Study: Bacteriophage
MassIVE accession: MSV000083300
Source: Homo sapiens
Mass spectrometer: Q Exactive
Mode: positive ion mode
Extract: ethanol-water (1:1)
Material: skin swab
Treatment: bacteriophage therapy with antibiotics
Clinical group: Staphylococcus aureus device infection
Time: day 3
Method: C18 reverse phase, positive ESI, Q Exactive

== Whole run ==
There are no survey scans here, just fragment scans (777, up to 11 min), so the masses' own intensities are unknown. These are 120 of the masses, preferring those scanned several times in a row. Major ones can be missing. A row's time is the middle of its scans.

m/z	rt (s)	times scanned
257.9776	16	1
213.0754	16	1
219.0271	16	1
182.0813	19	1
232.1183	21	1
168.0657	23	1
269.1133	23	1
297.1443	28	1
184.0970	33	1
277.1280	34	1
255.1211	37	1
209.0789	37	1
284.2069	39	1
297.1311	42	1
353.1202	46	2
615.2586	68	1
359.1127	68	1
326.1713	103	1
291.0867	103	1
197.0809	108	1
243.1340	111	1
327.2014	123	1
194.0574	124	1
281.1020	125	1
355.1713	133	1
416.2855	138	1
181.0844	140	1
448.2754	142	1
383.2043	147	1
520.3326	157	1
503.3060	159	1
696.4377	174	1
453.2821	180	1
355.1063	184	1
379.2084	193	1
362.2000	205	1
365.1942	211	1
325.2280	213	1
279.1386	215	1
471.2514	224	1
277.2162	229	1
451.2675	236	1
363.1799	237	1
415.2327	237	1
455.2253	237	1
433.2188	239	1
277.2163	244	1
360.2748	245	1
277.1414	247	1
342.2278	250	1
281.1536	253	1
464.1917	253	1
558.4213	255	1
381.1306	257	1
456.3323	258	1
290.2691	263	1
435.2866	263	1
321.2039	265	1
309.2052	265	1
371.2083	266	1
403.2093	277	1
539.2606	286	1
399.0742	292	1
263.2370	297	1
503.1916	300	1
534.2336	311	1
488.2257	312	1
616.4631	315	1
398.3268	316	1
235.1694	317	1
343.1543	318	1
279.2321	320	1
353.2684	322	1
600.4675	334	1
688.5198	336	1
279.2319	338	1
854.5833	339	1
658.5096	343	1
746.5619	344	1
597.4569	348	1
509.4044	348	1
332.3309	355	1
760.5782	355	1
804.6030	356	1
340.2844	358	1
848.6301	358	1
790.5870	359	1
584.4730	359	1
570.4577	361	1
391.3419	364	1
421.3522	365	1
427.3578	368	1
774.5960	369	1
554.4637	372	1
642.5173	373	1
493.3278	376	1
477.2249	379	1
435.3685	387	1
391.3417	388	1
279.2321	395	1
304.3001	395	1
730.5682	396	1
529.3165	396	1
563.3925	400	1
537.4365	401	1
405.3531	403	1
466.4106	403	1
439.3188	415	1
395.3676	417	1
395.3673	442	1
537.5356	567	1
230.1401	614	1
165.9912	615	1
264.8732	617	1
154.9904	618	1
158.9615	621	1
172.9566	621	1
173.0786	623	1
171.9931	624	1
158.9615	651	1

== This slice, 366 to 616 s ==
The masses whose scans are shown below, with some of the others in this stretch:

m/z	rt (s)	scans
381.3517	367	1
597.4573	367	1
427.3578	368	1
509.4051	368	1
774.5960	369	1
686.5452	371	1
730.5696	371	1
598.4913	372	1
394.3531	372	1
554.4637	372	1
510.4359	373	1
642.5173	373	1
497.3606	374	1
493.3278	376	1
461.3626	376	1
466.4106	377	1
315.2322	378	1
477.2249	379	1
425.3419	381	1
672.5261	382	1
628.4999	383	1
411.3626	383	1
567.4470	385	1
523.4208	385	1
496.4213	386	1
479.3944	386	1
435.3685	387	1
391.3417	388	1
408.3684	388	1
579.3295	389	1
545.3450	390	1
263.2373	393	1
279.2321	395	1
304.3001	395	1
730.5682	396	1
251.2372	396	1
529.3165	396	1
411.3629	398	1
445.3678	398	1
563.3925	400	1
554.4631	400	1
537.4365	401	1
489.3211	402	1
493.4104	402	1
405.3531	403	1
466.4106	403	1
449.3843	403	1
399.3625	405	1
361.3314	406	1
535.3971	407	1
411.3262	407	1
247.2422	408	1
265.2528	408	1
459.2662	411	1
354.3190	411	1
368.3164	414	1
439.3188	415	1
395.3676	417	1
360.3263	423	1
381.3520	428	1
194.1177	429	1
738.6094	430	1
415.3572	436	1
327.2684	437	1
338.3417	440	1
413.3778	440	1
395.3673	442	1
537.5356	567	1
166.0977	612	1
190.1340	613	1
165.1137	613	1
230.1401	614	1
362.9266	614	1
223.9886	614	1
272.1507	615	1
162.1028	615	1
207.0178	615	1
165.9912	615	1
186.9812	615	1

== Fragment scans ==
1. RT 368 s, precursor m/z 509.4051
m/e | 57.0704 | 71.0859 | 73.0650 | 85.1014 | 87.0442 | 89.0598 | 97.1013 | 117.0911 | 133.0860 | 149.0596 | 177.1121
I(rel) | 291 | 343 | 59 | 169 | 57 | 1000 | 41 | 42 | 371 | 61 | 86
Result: Ion formula C27H57O8+; adduct and structure open.
Fragment ions:
  149.0596: C9H9O2+
  117.0911: C6H13O2+
  97.1013: C7H13+
  87.0442: C4H7O2+
  85.1014: C6H13+
  73.0650: C4H9O+
  71.0859: C5H11+
  57.0704: C4H9+

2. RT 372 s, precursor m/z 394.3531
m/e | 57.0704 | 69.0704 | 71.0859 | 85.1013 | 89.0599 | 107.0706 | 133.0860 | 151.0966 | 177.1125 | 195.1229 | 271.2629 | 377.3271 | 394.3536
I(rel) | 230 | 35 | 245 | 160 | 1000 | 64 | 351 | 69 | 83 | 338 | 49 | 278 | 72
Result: C21H48NO5+; most likely C21H44O5 as [M+NH4]+. No structure assigned. Class: Organooxygen compounds.
Fragment ions:
  394.3536: precursor
  377.3271: C21H45O5+ loss of NH3
  195.1229: C8H19O5+
  151.0966: C6H15O4+
  107.0706: C4H11O3+
  85.1013: C6H13+
  71.0859: C5H11+
  57.0704: C4H9+

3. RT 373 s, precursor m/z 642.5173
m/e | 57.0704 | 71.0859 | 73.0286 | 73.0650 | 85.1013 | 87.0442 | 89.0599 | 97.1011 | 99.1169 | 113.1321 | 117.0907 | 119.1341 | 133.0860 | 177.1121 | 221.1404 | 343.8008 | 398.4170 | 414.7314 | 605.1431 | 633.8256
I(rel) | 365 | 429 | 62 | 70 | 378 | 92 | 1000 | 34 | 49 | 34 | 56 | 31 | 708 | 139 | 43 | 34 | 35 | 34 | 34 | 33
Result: C33H72NO10+; most likely C33H68O10 as [M+NH4]+. No structure assigned. Class: Organooxygen compounds.
Fragment ions:
  177.1121: C8H17O4+
  133.0860: C6H13O3+
  117.0907: C6H13O2+
  99.1169: C7H15+
  89.0599: C4H9O2+
  87.0442: C4H7O2+
  85.1013: C6H13+
  73.0650: C4H9O+
  73.0286: C3H5O2+
  71.0859: C5H11+
  57.0704: C4H9+

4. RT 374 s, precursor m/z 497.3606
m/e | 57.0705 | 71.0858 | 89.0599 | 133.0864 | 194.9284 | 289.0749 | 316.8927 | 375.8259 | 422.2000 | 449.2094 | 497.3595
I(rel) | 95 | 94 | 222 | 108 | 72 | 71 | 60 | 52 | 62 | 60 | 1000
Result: Ion formula probably C30H50NaO4+. Another ion of the same compound would help confirm this.
Fragment ions:
  497.3595: precursor
  71.0858: C5H11+
  57.0705: C4H9+

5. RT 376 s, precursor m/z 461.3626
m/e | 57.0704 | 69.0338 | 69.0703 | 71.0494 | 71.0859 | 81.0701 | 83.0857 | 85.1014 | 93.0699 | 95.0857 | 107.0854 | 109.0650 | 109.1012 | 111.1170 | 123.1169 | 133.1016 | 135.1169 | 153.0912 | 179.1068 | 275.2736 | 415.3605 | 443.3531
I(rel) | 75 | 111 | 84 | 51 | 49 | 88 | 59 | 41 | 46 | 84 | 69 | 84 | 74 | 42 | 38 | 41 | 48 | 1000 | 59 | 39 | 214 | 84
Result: Ion formula C29H49O4+; adduct and structure open.
Fragment ions:
  443.3531: C29H47O3+ loss of H2O
  179.1068: C11H15O2+
  153.0912: C9H13O2+
  135.1169: C10H15+
  133.1016: C10H13+
  111.1170: C8H15+
  109.1012: C8H13+
  109.0650: C7H9O+
  107.0854: C8H11+
  95.0857: C7H11+
  93.0699: C7H9+
  85.1014: C6H13+
  83.0857: C6H11+
  81.0701: C6H9+
  71.0859: C5H11+
  71.0494: C4H7O+
  69.0703: C5H9+
  69.0338: C4H5O+
  57.0704: C4H9+

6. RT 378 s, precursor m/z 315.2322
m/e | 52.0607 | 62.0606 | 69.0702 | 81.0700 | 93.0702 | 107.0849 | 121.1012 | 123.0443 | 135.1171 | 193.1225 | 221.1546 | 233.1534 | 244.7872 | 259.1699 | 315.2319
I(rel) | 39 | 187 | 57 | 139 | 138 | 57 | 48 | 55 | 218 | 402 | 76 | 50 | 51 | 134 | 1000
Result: Tentatively delta9-Tetrahydrocannabinol, CCCCCc1cc(O)c2c(c1)OC(C)(C)C1CCC(C)=CC21 or a related isomer (C21H30O2, [M+H]+). Class: Benzopyrans.
Ranked candidates for C21H30O2 [M+H]+:
  delta9-Tetrahydrocannabinol, CCCCCc1cc(O)c2c(c1)OC(C)(C)C1CCC(C)=CC21 0.33
  Cannabidiol, C=C(C)C1CCC(C)=CC1c1c(O)cc(CCCCC)cc1O 0.23
  Abnormal cannabidiol, C=C(C)C1CCC(C)=CC1c1c(O)cc(O)cc1CCCCC 0.05
  not listed 0.39
Fragment ions:
  315.2319: precursor
  259.1699: C17H23O2+ loss of C4H8
  233.1534: C15H21O2+ loss of C6H10
  221.1546: C14H21O2+ loss of C7H10
  193.1225: C12H17O2+
  135.1171: C10H15+
  123.0443: C7H7O2+
  121.1012: C9H13+
  107.0849: C8H11+
  93.0702: C7H9+
  81.0700: C6H9+
  69.0702: C5H9+

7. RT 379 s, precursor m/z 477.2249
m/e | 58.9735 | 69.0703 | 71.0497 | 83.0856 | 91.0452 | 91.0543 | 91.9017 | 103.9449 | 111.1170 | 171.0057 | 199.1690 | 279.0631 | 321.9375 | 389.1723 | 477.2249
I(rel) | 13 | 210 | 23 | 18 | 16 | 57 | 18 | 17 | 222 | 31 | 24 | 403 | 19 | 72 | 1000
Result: Tentatively CC(C)C(=O)OCC(C)(C)C(OC(=O)c1ccccc1C(=O)OCc1ccccc1)C(C)C or a related isomer (C27H34O6, [M+Na]+). Class: Benzene and substituted derivatives.
Fragment ions:
  477.2249: precursor
  389.1723: C23H26NaO4+ loss of C4H8O2
  279.0631: C15H12NaO4+
  199.1690: C12H23O2+
  111.1170: C8H15+
  91.0543: C7H7+
  83.0856: C6H11+
  71.0497: C4H7O+
  69.0703: C5H9+

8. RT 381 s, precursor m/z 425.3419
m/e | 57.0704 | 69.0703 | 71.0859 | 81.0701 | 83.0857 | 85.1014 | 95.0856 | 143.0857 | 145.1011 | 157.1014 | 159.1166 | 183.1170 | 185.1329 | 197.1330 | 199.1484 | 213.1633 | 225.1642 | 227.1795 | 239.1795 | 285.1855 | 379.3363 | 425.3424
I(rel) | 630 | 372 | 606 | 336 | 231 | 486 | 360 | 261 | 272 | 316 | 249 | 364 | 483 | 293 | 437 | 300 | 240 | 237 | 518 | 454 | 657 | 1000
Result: Ion formula C29H45O2+; adduct and structure open.
Fragment ions:
  425.3424: precursor
  379.3363: C28H43+ loss of CH2O2
  285.1855: C19H25O2+
  239.1795: C18H23+
  227.1795: C17H23+
  225.1642: C17H21+
  213.1633: C16H21+
  199.1484: C15H19+
  197.1330: C15H17+
  185.1329: C14H17+
  183.1170: C14H15+
  159.1166: C12H15+
  157.1014: C12H13+
  145.1011: C11H13+
  143.0857: C11H11+
  95.0856: C7H11+
  85.1014: C6H13+
  83.0857: C6H11+
  81.0701: C6H9+
  71.0859: C5H11+
  69.0703: C5H9+
  57.0704: C4H9+

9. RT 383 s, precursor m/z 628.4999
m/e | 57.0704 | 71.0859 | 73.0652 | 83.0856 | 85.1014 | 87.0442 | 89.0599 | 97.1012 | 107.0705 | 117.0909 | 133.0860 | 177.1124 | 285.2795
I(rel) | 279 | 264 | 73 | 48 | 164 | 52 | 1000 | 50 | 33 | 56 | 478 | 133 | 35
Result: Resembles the [M+NH4]+ spectrum of Polidocanol (CCCCCCCCCCCCOCCOCCOCCOCCOCCOCCOCCOCCOCCO, m/z 600.4681); the precursor differs by +C2H4. That gives C32H66O10 ([M+NH4]+). Likely change: C2H4 more (chain two carbons longer, or two methyls).
Fragment ions:
  285.2795: C18H37O2+
  177.1124: C8H17O4+
  133.0860: C6H13O3+
  117.0909: C6H13O2+
  107.0705: C4H11O3+
  97.1012: C7H13+
  89.0599: C4H9O2+
  87.0442: C4H7O2+
  85.1014: C6H13+
  83.0856: C6H11+
  73.0652: C4H9O+
  71.0859: C5H11+
  57.0704: C4H9+

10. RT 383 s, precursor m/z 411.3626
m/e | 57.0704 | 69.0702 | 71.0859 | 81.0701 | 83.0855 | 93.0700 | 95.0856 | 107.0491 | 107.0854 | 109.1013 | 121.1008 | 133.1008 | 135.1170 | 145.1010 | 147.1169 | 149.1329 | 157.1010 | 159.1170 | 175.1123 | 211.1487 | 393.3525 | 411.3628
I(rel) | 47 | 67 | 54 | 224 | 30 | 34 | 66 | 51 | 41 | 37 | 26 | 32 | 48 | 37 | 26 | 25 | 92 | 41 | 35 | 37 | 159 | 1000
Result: Ion formula C29H47O+; adduct and structure open. Class: Steroids and steroid derivatives.
Fragment ions:
  411.3628: precursor
  393.3525: C29H45+ loss of H2O
  211.1487: C16H19+
  175.1123: C12H15O+
  159.1170: C12H15+
  157.1010: C12H13+
  149.1329: C11H17+
  147.1169: C11H15+
  145.1010: C11H13+
  135.1170: C10H15+
  133.1008: C10H13+
  121.1008: C9H13+
  109.1013: C8H13+
  107.0854: C8H11+
  107.0491: C7H7O+
  95.0856: C7H11+
  93.0700: C7H9+
  83.0855: C6H11+
  81.0701: C6H9+
  71.0859: C5H11+
  69.0702: C5H9+
  57.0704: C4H9+

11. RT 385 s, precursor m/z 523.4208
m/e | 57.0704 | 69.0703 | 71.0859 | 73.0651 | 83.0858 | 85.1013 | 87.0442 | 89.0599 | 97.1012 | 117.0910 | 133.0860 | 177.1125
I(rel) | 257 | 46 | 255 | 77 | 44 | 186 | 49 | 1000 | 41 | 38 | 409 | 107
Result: Ion formula C28H59O8+; adduct and structure open. Class: Organooxygen compounds.
Fragment ions:
  97.1012: C7H13+
  87.0442: C4H7O2+
  85.1013: C6H13+
  83.0858: C6H11+
  73.0651: C4H9O+
  71.0859: C5H11+
  69.0703: C5H9+
  57.0704: C4H9+

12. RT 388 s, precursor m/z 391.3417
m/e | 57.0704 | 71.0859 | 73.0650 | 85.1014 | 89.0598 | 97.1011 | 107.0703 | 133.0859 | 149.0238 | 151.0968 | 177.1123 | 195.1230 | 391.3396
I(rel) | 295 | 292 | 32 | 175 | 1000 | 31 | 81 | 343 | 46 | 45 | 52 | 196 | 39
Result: Ion formula C22H47O5+; adduct and structure open. Class: Organooxygen compounds.
Fragment ions:
  391.3396: precursor
  195.1230: C8H19O5+
  151.0968: C6H15O4+
  107.0703: C4H11O3+
  85.1014: C6H13+
  71.0859: C5H11+
  57.0704: C4H9+

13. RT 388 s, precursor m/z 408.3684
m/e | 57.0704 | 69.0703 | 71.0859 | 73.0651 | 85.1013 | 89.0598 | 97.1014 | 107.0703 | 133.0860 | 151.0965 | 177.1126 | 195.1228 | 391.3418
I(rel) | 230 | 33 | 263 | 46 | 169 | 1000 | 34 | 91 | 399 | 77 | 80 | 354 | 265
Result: Tentatively 2-[2-[2-(2-tetradecoxyethoxy)ethoxy]ethoxy]ethanol, CCCCCCCCCCCCCCOCCOCCOCCOCCO or a related isomer (C22H46O5, [M+NH4]+).
Fragment ions:
  391.3418: C22H47O5+ loss of NH3
  195.1228: C8H19O5+
  151.0965: C6H15O4+
  107.0703: C4H11O3+
  85.1013: C6H13+
  73.0651: C4H9O+
  71.0859: C5H11+
  57.0704: C4H9+

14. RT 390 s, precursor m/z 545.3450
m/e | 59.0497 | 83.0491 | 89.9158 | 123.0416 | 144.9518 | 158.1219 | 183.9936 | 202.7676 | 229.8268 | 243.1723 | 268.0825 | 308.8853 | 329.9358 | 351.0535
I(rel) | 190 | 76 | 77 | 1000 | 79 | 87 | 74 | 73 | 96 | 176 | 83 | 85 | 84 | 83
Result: Ion formula probably C30H50NaO7+.
Fragment ions:
  243.1723: C15H24NaO+
  123.0416: C5H8NaO2+
  83.0491: C5H7O+
  59.0497: C3H7O+

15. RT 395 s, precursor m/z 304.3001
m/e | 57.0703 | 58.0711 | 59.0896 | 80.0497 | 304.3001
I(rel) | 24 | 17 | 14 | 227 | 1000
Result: Ion formula C21H38N+; adduct and structure open. Class: Pyridines and derivatives.
Fragment ions:
  304.3001: precursor
  80.0497: C5H6N+
  57.0703: C4H9+

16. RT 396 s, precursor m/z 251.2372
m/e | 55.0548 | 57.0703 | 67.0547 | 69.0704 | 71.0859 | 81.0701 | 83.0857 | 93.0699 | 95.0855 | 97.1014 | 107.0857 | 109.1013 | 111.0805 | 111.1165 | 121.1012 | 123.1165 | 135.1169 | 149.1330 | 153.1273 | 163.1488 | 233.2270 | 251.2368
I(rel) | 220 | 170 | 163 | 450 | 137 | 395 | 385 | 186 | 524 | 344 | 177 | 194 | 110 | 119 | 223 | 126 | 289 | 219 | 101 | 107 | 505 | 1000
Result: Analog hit: FA 18:1 | [M+H-H2O]+ | delta -14.0157 | -CH2. That gives C17H31O+.
Fragment ions:
  251.2368: precursor
  233.2270: C17H29+ loss of H2O
  163.1488: C12H19+ loss of C5H12O
  153.1273: C10H17O+ loss of C7H14
  149.1330: C11H17+
  135.1169: C10H15+
  123.1165: C9H15+
  121.1012: C9H13+
  111.1165: C8H15+
  111.0805: C7H11O+
  109.1013: C8H13+
  107.0857: C8H11+
  97.1014: C7H13+
  95.0855: C7H11+
  93.0699: C7H9+
  83.0857: C6H11+
  81.0701: C6H9+
  71.0859: C5H11+
  69.0704: C5H9+
  67.0547: C5H7+
  57.0703: C4H9+
  55.0548: C4H7+

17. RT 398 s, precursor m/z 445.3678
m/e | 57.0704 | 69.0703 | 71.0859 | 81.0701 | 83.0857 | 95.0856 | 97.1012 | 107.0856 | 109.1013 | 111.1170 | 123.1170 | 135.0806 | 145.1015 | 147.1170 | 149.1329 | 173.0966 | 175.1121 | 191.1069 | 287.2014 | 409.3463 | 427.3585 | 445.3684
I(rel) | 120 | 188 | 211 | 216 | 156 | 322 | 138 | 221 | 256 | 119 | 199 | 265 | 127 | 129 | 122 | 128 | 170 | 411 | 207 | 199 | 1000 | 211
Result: C29H49O3+; most likely C29H48O3 as [M+H]+. No structure assigned. Class: Steroids and steroid derivatives.
Fragment ions:
  445.3684: precursor
  427.3585: C29H47O2+ loss of H2O
  409.3463: C29H45O+ loss of 2 H2O
  287.2014: C19H27O2+
  191.1069: C12H15O2+
  175.1121: C12H15O+
  173.0966: C12H13O+
  149.1329: C11H17+
  147.1170: C11H15+
  145.1015: C11H13+
  135.0806: C9H11O+
  123.1170: C9H15+
  111.1170: C8H15+
  109.1013: C8H13+
  107.0856: C8H11+
  97.1012: C7H13+
  95.0856: C7H11+
  83.0857: C6H11+
  81.0701: C6H9+
  71.0859: C5H11+
  69.0703: C5H9+
  57.0704: C4H9+

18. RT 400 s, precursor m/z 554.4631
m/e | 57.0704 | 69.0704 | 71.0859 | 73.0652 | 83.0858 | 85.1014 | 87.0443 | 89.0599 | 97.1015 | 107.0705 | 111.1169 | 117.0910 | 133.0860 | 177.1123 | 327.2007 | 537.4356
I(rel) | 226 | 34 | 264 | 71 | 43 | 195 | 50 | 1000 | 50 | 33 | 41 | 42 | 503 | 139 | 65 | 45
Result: Tentatively CCCCCCCCCCCCCCCOCCOCCOCCOCCOCCOCCOCCO or a related isomer (C29H60O8, [M+NH4]+). Class: Organooxygen compounds.
Fragment ions:
  537.4356: C29H61O8+ loss of NH3
  327.2007: C14H31O8+
  117.0910: C6H13O2+
  111.1169: C8H15+
  97.1015: C7H13+
  87.0443: C4H7O2+
  85.1014: C6H13+
  83.0858: C6H11+
  73.0652: C4H9O+
  71.0859: C5H11+
  57.0704: C4H9+

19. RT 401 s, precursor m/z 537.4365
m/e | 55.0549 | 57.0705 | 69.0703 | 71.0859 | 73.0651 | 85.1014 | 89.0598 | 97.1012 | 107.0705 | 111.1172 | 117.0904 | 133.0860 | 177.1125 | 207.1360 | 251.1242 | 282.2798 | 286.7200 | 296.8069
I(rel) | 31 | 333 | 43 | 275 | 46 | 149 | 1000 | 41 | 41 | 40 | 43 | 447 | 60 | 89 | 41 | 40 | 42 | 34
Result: Elutes with scan 18, and the two masses fit one molecule, C29H60O8, as [M+NH4]+ there and [M+H]+ here. That would make the ion C29H61O8+.
Ranked candidates for C29H60O8 [M+H]+:
  CCCCCCCCCCCCCCCOCCOCCOCCOCCOCCOCCOCCO 0.47
  CC(C)CCCC(C)CCCC(C)CCOCCOCCOCCOCCOCCOCCOCCO 0.04
  not listed 0.49
Fragment ions:
  117.0904: C6H13O2+
  111.1172: C8H15+
  107.0705: C4H11O3+
  97.1012: C7H13+
  85.1014: C6H13+
  73.0651: C4H9O+
  71.0859: C5H11+
  69.0703: C5H9+
  57.0705: C4H9+

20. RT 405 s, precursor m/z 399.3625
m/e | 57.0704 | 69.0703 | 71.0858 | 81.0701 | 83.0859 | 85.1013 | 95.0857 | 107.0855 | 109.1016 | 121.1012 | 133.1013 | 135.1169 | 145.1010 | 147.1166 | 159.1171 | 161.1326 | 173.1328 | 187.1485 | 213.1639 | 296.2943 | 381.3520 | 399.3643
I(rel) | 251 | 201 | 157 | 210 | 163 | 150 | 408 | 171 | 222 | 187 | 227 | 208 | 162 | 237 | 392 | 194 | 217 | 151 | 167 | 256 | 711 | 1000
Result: Ion formula C28H47O+; adduct and structure open. Class: Steroids and steroid derivatives.
Fragment ions:
  399.3643: precursor
  381.3520: C28H45+ loss of H2O
  213.1639: C16H21+
  187.1485: C14H19+
  173.1328: C13H17+
  161.1326: C12H17+
  159.1171: C12H15+
  147.1166: C11H15+
  145.1010: C11H13+
  135.1169: C10H15+
  133.1013: C10H13+
  121.1012: C9H13+
  109.1016: C8H13+
  107.0855: C8H11+
  95.0857: C7H11+
  85.1013: C6H13+
  83.0859: C6H11+
  81.0701: C6H9+
  71.0858: C5H11+
  69.0703: C5H9+
  57.0704: C4H9+

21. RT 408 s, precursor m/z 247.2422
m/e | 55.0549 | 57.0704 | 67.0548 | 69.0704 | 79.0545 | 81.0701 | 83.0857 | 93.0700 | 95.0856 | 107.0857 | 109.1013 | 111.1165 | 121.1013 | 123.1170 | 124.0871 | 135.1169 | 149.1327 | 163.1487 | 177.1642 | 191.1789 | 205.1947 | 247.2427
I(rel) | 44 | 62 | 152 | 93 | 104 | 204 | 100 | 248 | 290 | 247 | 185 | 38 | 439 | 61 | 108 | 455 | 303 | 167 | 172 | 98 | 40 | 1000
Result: Ion formula C18H31+; adduct and structure open.
Fragment ions:
  247.2427: precursor
  205.1947: C15H25+ loss of C3H6
  191.1789: C14H23+ loss of C4H8
  177.1642: C13H21+ loss of C5H10
  163.1487: C12H19+ loss of C6H12
  149.1327: C11H17+ loss of C7H14
  135.1169: C10H15+
  123.1170: C9H15+
  121.1013: C9H13+
  111.1165: C8H15+
  109.1013: C8H13+
  107.0857: C8H11+
  95.0856: C7H11+
  93.0700: C7H9+
  83.0857: C6H11+
  81.0701: C6H9+
  79.0545: C6H7+
  69.0704: C5H9+
  67.0548: C5H7+
  57.0704: C4H9+
  55.0549: C4H7+

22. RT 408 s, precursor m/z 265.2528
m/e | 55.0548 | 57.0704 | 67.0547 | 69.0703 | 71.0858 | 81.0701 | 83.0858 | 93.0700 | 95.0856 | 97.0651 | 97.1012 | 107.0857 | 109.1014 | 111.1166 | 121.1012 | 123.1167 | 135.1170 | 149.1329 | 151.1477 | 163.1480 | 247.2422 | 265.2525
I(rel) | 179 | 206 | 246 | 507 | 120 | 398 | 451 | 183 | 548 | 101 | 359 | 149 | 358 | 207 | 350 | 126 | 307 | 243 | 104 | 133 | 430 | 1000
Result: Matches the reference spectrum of FA 18:1: C18H34O2, ion [M+H-H2O]+.
Fragment ions:
  265.2525: precursor
  247.2422: C18H31+ loss of H2O
  163.1480: C12H19+
  151.1477: C11H19+
  149.1329: C11H17+
  135.1170: C10H15+
  123.1167: C9H15+
  121.1012: C9H13+
  111.1166: C8H15+
  109.1014: C8H13+
  107.0857: C8H11+
  97.1012: C7H13+
  97.0651: C6H9O+
  95.0856: C7H11+
  93.0700: C7H9+
  83.0858: C6H11+
  81.0701: C6H9+
  71.0858: C5H11+
  69.0703: C5H9+
  67.0547: C5H7+
  57.0704: C4H9+
  55.0548: C4H7+

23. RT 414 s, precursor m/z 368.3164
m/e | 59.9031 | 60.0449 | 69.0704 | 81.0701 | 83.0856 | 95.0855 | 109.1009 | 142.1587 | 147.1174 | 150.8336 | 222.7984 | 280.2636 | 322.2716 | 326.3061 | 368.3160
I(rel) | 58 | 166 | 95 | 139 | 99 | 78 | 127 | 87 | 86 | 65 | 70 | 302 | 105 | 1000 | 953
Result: Ion formula probably C22H42NO3+.
Fragment ions:
  368.3160: precursor
  326.3061: C20H40NO2+ loss of C2H2O
  280.2636: C18H34NO+ loss of C4H8O2
  147.1174: C11H15+
  142.1587: C9H20N+
  109.1009: C8H13+
  95.0855: C7H11+
  83.0856: C6H11+
  81.0701: C6H9+
  69.0704: C5H9+
  60.0449: C2H6NO+

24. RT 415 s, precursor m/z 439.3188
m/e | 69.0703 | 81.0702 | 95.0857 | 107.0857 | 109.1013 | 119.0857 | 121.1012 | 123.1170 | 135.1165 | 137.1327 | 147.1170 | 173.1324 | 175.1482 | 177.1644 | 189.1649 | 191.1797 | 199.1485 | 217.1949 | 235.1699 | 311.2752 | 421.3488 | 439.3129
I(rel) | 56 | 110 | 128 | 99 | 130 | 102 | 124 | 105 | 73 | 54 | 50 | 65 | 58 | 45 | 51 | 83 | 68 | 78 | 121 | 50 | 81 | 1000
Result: Low-mass fragments fit 173.1324 C13H17+, 147.1170 C11H15+, 137.1327 C10H17+, 123.1170 C9H15+, 121.1012 C9H13+, 119.0857 C9H11+, 109.1013 C8H13+, 107.0857 C8H11+, 95.0857 C7H11+, 81.0702 C6H9+, 69.0703 C5H9+. Formula candidates: C22H48O6P+ 0.32. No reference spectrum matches.

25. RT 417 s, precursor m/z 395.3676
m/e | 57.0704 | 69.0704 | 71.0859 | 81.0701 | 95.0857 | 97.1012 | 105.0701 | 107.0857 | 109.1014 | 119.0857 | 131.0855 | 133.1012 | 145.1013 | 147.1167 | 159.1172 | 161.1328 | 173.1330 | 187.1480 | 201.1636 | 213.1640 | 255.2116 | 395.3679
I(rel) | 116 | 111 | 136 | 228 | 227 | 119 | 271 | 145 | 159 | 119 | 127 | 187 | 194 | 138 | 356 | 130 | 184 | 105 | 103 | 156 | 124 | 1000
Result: Ion formula C29H47+; adduct and structure open. Class: Steroids and steroid derivatives.
Fragment ions:
  395.3679: precursor
  255.2116: C19H27+
  213.1640: C16H21+
  201.1636: C15H21+
  187.1480: C14H19+
  173.1330: C13H17+
  161.1328: C12H17+
  159.1172: C12H15+
  147.1167: C11H15+
  145.1013: C11H13+
  133.1012: C10H13+
  131.0855: C10H11+
  119.0857: C9H11+
  109.1014: C8H13+
  107.0857: C8H11+
  105.0701: C8H9+
  97.1012: C7H13+
  95.0857: C7H11+
  81.0701: C6H9+
  71.0859: C5H11+
  69.0704: C5H9+
  57.0704: C4H9+

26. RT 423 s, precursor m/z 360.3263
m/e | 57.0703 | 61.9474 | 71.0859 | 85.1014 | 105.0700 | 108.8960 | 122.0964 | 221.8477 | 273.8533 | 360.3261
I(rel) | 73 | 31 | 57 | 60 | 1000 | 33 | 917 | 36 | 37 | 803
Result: C24H42NO+; most likely C24H41NO as [M+H]+. No structure assigned. Class: Fatty Acyls.
Fragment ions:
  360.3261: precursor
  122.0964: C8H12N+
  105.0700: C8H9+
  85.1014: C6H13+
  71.0859: C5H11+
  57.0703: C4H9+

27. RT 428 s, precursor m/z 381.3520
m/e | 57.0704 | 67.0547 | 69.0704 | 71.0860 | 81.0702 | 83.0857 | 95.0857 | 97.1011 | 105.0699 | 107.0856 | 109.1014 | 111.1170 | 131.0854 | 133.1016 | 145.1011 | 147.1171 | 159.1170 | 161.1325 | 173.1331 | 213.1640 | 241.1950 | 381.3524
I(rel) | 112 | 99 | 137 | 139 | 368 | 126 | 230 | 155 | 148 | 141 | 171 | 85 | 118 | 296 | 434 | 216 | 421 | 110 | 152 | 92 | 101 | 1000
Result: Ion formula C28H45+; adduct and structure open.
Fragment ions:
  381.3524: precursor
  241.1950: C18H25+
  213.1640: C16H21+
  173.1331: C13H17+
  161.1325: C12H17+
  159.1170: C12H15+
  147.1171: C11H15+
  145.1011: C11H13+
  133.1016: C10H13+
  131.0854: C10H11+
  111.1170: C8H15+
  109.1014: C8H13+
  107.0856: C8H11+
  105.0699: C8H9+
  97.1011: C7H13+
  95.0857: C7H11+
  83.0857: C6H11+
  81.0702: C6H9+
  71.0860: C5H11+
  69.0704: C5H9+
  67.0547: C5H7+
  57.0704: C4H9+

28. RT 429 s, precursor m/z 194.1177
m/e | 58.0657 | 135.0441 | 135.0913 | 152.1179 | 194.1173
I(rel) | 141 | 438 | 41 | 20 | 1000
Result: C11H16NO2+; most likely C11H15NO2 as [M+H]+. No structure assigned.
Ranked candidates for C11H15NO2 [M+H]+:
  1,3-Benzodioxolylbutanamine, CCC(N)Cc1ccc2c(c1)OCO2 0.10
  3-[[ethyl(methyl)amino]methyl]benzoic acid, CCN(C)Cc1cccc(C(=O)O)c1 0.03
  CNC(C)Cc1cccc(C(=O)O)c1 (in silico) 0.03
  not listed 0.84
Fragment ions:
  194.1173: precursor
  135.0441: C8H7O2+ loss of C3H9N
  58.0657: C3H8N+

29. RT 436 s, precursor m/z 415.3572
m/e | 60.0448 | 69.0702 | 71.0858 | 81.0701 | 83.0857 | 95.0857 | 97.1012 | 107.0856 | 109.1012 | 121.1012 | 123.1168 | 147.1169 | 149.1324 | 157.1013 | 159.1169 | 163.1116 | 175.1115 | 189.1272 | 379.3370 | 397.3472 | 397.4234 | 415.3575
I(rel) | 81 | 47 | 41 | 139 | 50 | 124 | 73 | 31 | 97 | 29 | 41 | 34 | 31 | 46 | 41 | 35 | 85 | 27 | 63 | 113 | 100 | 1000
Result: C28H47O2+; most likely C28H46O2 as [M+H]+. No structure assigned.
Ranked candidates for C28H46O2 [M+H]+:
  7-Ketocampesterol, CC(C)C(C)CCC(C)C1CCC2C3C(=O)C=C4CC(O)CCC4(C)C3CCC12C 0.09
  CC(C)C(C)CCC(C)C1CCC2C3C(C=O)=C4CC(O)CCC4(C)C3CCC12C 0.08
  CCC(CCCC1CCC2C3C(=O)C=C4CC(O)CCC4(C)C3CCC12C)C(C)C 0.05
  CC(CCCC(C)(C)C)C1CCC2C3C(=O)C=C4CC(O)CCC4(C)C3CCC12C 0.04
  not listed 0.74
Fragment ions:
  415.3575: precursor
  397.3472: C28H45O+ loss of H2O
  379.3370: C28H43+ loss of 2 H2O
  189.1272: C13H17O+
  175.1115: C12H15O+
  163.1116: C11H15O+
  159.1169: C12H15+
  157.1013: C12H13+
  149.1324: C11H17+
  147.1169: C11H15+
  123.1168: C9H15+
  121.1012: C9H13+
  109.1012: C8H13+
  107.0856: C8H11+
  97.1012: C7H13+
  95.0857: C7H11+
  83.0857: C6H11+
  81.0701: C6H9+
  71.0858: C5H11+
  69.0702: C5H9+

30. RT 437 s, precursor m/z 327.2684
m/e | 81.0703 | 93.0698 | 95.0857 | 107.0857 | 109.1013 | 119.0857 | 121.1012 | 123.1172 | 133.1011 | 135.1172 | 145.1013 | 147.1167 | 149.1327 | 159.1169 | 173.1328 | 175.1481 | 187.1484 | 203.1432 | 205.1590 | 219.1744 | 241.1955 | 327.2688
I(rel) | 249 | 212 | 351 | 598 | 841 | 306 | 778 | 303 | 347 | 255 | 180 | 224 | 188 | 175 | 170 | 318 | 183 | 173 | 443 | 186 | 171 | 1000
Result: Ion formula C23H35O+; adduct and structure open.
Fragment ions:
  327.2688: precursor
  241.1955: C18H25+ loss of C5H10O
  219.1744: C15H23O+
  205.1590: C14H21O+
  203.1432: C14H19O+
  187.1484: C14H19+
  175.1481: C13H19+
  173.1328: C13H17+
  159.1169: C12H15+
  149.1327: C11H17+
  147.1167: C11H15+
  145.1013: C11H13+
  135.1172: C10H15+
  133.1011: C10H13+
  123.1172: C9H15+
  121.1012: C9H13+
  119.0857: C9H11+
  109.1013: C8H13+
  107.0857: C8H11+
  95.0857: C7H11+
  93.0698: C7H9+
  81.0703: C6H9+

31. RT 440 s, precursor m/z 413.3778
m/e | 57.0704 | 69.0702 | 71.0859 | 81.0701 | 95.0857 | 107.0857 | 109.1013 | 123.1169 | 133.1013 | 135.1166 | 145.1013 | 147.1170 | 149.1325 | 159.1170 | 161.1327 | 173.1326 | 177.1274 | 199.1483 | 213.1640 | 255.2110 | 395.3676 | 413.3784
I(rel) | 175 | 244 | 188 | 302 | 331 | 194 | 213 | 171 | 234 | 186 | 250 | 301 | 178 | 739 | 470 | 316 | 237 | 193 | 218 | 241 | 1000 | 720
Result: Level 3: related to the [M+H-H2O]+ ion of 7alpha-Hydroxycholesterol, CC(C)CCCC(C)C1CCC2C3C(O)C=C4CC(O)CCC4(C)C3CCC12C, with +C2H4 (+28.0313 Da). That gives C29H49O+.
Fragment ions:
  413.3784: precursor
  395.3676: C29H47+ loss of H2O
  255.2110: C19H27+
  213.1640: C16H21+
  199.1483: C15H19+
  177.1274: C12H17O+
  173.1326: C13H17+
  161.1327: C12H17+
  159.1170: C12H15+
  149.1325: C11H17+
  147.1170: C11H15+
  145.1013: C11H13+
  135.1166: C10H15+
  133.1013: C10H13+
  123.1169: C9H15+
  109.1013: C8H13+
  107.0857: C8H11+
  95.0857: C7H11+
  81.0701: C6H9+
  71.0859: C5H11+
  69.0702: C5H9+
  57.0704: C4H9+

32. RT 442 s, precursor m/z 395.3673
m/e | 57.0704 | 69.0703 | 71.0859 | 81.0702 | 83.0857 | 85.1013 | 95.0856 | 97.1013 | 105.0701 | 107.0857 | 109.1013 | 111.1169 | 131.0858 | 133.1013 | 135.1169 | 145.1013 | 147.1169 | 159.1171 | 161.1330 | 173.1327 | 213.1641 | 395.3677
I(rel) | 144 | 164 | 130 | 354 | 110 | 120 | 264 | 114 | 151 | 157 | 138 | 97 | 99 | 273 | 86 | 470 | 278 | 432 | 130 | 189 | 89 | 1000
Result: Ion formula C29H47+; adduct and structure open. Class: Steroids and steroid derivatives.
Fragment ions:
  395.3677: precursor
  213.1641: C16H21+
  173.1327: C13H17+
  161.1330: C12H17+
  159.1171: C12H15+
  147.1169: C11H15+
  145.1013: C11H13+
  135.1169: C10H15+
  133.1013: C10H13+
  131.0858: C10H11+
  111.1169: C8H15+
  109.1013: C8H13+
  107.0857: C8H11+
  105.0701: C8H9+
  97.1013: C7H13+
  95.0856: C7H11+
  85.1013: C6H13+
  83.0857: C6H11+
  81.0702: C6H9+
  71.0859: C5H11+
  69.0703: C5H9+
  57.0704: C4H9+

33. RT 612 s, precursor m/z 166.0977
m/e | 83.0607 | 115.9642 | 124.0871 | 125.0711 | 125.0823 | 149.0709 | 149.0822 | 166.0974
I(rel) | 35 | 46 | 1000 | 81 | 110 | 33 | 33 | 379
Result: C8H12N3O+; most likely C8H11N3O as [M+H]+. No structure assigned. Class: Organonitrogen compounds.
Ranked candidates for C8H11N3O [M+H]+:
  N-(4,6-dimethylpyrimidin-2-yl)acetamide, CC(=O)Nc1nc(C)cc(C)n1 0.05
  N-(2,5-dimethylpyrimidin-4-yl)acetamide, CC(=O)Nc1nc(C)ncc1C (in silico) 0.05
  not listed 0.90
Fragment ions:
  166.0974: precursor
  125.0711: C6H9N2O+ loss of C2H3N
  124.0871: C6H10N3+ loss of C2H2O

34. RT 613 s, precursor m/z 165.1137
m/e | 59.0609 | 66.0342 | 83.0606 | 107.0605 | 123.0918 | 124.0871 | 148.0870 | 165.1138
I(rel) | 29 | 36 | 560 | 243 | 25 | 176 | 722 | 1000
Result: Ion formula C8H13N4+; adduct and structure open.
Fragment ions:
  165.1138: precursor
  148.0870: C8H10N3+ loss of NH3
  124.0871: C6H10N3+ loss of C2H3N
  107.0605: C6H7N2+ loss of C2H6N2
  83.0606: C4H7N2+ loss of C4H6N2
  66.0342: C4H4N+ loss of C4H9N3
  59.0609: C2H7N2+

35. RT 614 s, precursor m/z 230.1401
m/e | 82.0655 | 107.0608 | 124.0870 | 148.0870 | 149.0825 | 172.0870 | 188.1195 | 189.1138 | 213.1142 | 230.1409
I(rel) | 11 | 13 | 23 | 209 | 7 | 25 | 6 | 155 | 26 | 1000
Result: Ion formula C12H16N5+; adduct and structure open. Class: Diazines.
Fragment ions:
  230.1409: precursor
  213.1142: C12H13N4+ loss of NH3
  189.1138: C10H13N4+ loss of C2H3N
  172.0870: C10H10N3+ loss of C2H6N2
  148.0870: C8H10N3+ loss of C4H6N2
  124.0870: C6H10N3+
  107.0608: C6H7N2+
  82.0655: C5H8N+

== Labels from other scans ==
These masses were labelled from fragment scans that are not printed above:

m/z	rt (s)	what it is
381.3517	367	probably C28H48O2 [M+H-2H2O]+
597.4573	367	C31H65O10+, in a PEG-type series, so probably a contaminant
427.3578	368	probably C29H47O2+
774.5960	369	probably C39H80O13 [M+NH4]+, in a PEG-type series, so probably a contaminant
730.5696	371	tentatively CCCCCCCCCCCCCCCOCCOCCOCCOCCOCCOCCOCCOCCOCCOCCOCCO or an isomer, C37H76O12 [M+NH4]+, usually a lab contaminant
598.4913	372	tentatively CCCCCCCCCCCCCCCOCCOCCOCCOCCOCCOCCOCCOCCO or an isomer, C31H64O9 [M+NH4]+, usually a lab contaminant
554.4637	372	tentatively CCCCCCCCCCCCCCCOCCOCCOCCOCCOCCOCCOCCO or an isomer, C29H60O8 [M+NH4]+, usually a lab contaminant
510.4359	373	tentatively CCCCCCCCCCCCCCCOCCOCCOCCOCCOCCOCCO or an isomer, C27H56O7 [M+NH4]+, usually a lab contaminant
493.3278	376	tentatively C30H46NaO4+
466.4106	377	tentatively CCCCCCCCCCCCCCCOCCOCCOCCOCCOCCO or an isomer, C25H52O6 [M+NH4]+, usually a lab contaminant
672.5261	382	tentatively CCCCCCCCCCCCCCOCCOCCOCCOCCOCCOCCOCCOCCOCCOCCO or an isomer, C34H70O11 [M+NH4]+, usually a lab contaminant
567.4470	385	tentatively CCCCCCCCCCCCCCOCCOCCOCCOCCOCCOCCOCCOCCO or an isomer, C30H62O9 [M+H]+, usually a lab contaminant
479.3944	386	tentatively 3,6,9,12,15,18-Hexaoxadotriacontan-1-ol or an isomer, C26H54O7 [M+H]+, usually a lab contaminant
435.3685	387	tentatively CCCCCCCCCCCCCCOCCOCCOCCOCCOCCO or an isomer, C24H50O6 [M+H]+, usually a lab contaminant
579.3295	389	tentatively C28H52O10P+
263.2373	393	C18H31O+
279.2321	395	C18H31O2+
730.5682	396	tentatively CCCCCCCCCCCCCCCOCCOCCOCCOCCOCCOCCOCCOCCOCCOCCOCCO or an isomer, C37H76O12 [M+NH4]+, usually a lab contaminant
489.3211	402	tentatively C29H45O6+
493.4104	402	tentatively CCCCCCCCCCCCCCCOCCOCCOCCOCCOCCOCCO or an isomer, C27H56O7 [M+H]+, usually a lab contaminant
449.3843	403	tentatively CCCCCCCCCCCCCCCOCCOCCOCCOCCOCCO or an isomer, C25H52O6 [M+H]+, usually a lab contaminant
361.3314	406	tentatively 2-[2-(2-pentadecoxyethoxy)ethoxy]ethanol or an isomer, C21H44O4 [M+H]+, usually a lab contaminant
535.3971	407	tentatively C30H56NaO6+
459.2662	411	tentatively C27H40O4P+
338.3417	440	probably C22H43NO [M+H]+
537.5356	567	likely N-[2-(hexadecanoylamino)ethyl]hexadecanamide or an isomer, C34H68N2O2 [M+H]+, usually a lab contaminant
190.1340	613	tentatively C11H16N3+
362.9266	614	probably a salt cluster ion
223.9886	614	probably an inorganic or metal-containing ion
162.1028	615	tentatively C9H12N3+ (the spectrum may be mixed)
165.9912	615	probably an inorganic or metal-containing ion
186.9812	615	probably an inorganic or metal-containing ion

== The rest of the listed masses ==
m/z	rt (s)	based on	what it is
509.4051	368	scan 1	C27H57O8+, in a PEG-type series, so probably a contaminant
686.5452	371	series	likely a PEG-type polymer or detergent, in a series 44.026 Da apart in neutral mass
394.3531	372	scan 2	probably C21H44O5 [M+NH4]+, in a PEG-type series, so probably a contaminant
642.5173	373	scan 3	probably C33H68O10 [M+NH4]+, in a PEG-type series, so probably a contaminant
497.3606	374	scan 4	tentatively C30H50NaO4+
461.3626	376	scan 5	C29H49O4+
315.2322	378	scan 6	tentatively delta9-Tetrahydrocannabinol or an isomer, C21H30O2 [M+H]+
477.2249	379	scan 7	tentatively CC(C)C(=O)OCC(C)(C)C(OC(=O)c1ccccc1C(=O)OCc1ccccc1)C(C)C or an isomer, C27H34O6 [M+Na]+, usually a lab contaminant
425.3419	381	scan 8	C29H45O2+
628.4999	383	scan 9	probably C32H66O10 [M+NH4]+, in a PEG-type series, so probably a contaminant
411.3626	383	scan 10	C29H47O+
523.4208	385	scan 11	C28H59O8+, in a PEG-type series, so probably a contaminant
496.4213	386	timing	probably [M+NH4]+ of the molecule that gives 479.3944 (tentatively 3,6,9,12,15,18-Hexaoxadotriacontan-1-ol or an isomer), usually a lab contaminant
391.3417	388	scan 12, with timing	probably [M+H]+ of the molecule that gives 408.3684 (C22H46O5), usually a lab contaminant
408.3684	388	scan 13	tentatively 2-[2-[2-(2-tetradecoxyethoxy)ethoxy]ethoxy]ethanol or an isomer, C22H46O5 [M+NH4]+, usually a lab contaminant
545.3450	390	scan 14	tentatively C30H50NaO7+
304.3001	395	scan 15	C21H38N+
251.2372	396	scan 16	C17H31O+
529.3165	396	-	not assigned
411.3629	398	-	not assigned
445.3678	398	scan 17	probably C29H48O3 [M+H]+
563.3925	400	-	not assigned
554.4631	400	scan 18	tentatively CCCCCCCCCCCCCCCOCCOCCOCCOCCOCCOCCOCCO or an isomer, C29H60O8 [M+NH4]+, usually a lab contaminant
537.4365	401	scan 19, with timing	probably [M+H]+ of the molecule that gives 554.4631 (tentatively CCCCCCCCCCCCCCCOCCOCCOCCOCCOCCOCCOCCO or an isomer), usually a lab contaminant
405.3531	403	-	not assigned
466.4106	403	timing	probably [M+NH4]+ of the molecule that gives 449.3843 (tentatively CCCCCCCCCCCCCCCOCCOCCOCCOCCOCCO or an isomer), usually a lab contaminant
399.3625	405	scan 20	C28H47O+
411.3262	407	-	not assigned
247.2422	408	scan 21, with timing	probably [M+H-2H2O]+ of the molecule that gives 265.2528 (putatively FA 18:1)
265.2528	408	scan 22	putatively FA 18:1, C18H34O2 [M+H-H2O]+
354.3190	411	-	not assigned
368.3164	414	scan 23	tentatively C22H42NO3+
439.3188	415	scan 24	not assigned
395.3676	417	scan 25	C29H47+
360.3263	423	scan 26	probably C24H41NO [M+H]+
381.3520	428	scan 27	C28H45+
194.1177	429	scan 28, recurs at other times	probably C11H15NO2 [M+H]+ (perhaps background, or a peak's tail)
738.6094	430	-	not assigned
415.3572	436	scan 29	probably C28H46O2 [M+H]+
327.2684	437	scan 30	C23H35O+
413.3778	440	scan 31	C29H49O+
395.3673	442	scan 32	C29H47+
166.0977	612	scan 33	probably C8H11N3O [M+H]+
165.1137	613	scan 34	C8H13N4+
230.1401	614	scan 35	C12H16N5+
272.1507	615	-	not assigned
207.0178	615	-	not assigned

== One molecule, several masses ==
- At 386 s, 2 masses probably come from one molecule, tentatively 3,6,9,12,15,18-Hexaoxadotriacontan-1-ol or an isomer (C26H54O7), usually a lab contaminant: 479.3944 [M+H]+ and 496.4213 [M+NH4]+.
- At 388 s, 2 masses probably come from one molecule, tentatively 2-[2-[2-(2-tetradecoxyethoxy)ethoxy]ethoxy]ethanol or an isomer (C22H46O5), usually a lab contaminant: 408.3684 [M+NH4]+ and 391.3417 [M+H]+.
- At 400 s, 2 masses probably come from one molecule, tentatively CCCCCCCCCCCCCCCOCCOCCOCCOCCOCCOCCOCCO or an isomer (C29H60O8), usually a lab contaminant: 554.4631 [M+NH4]+ and 537.4365 [M+H]+.
- At 403 s, 2 masses probably come from one molecule, tentatively CCCCCCCCCCCCCCCOCCOCCOCCOCCOCCO or an isomer (C25H52O6), usually a lab contaminant: 449.3843 [M+H]+ and 466.4106 [M+NH4]+.
- At 408 s, 2 masses probably come from one molecule, putatively FA 18:1 (C18H34O2): 265.2528 [M+H-H2O]+ and 247.2422 [M+H-2H2O]+.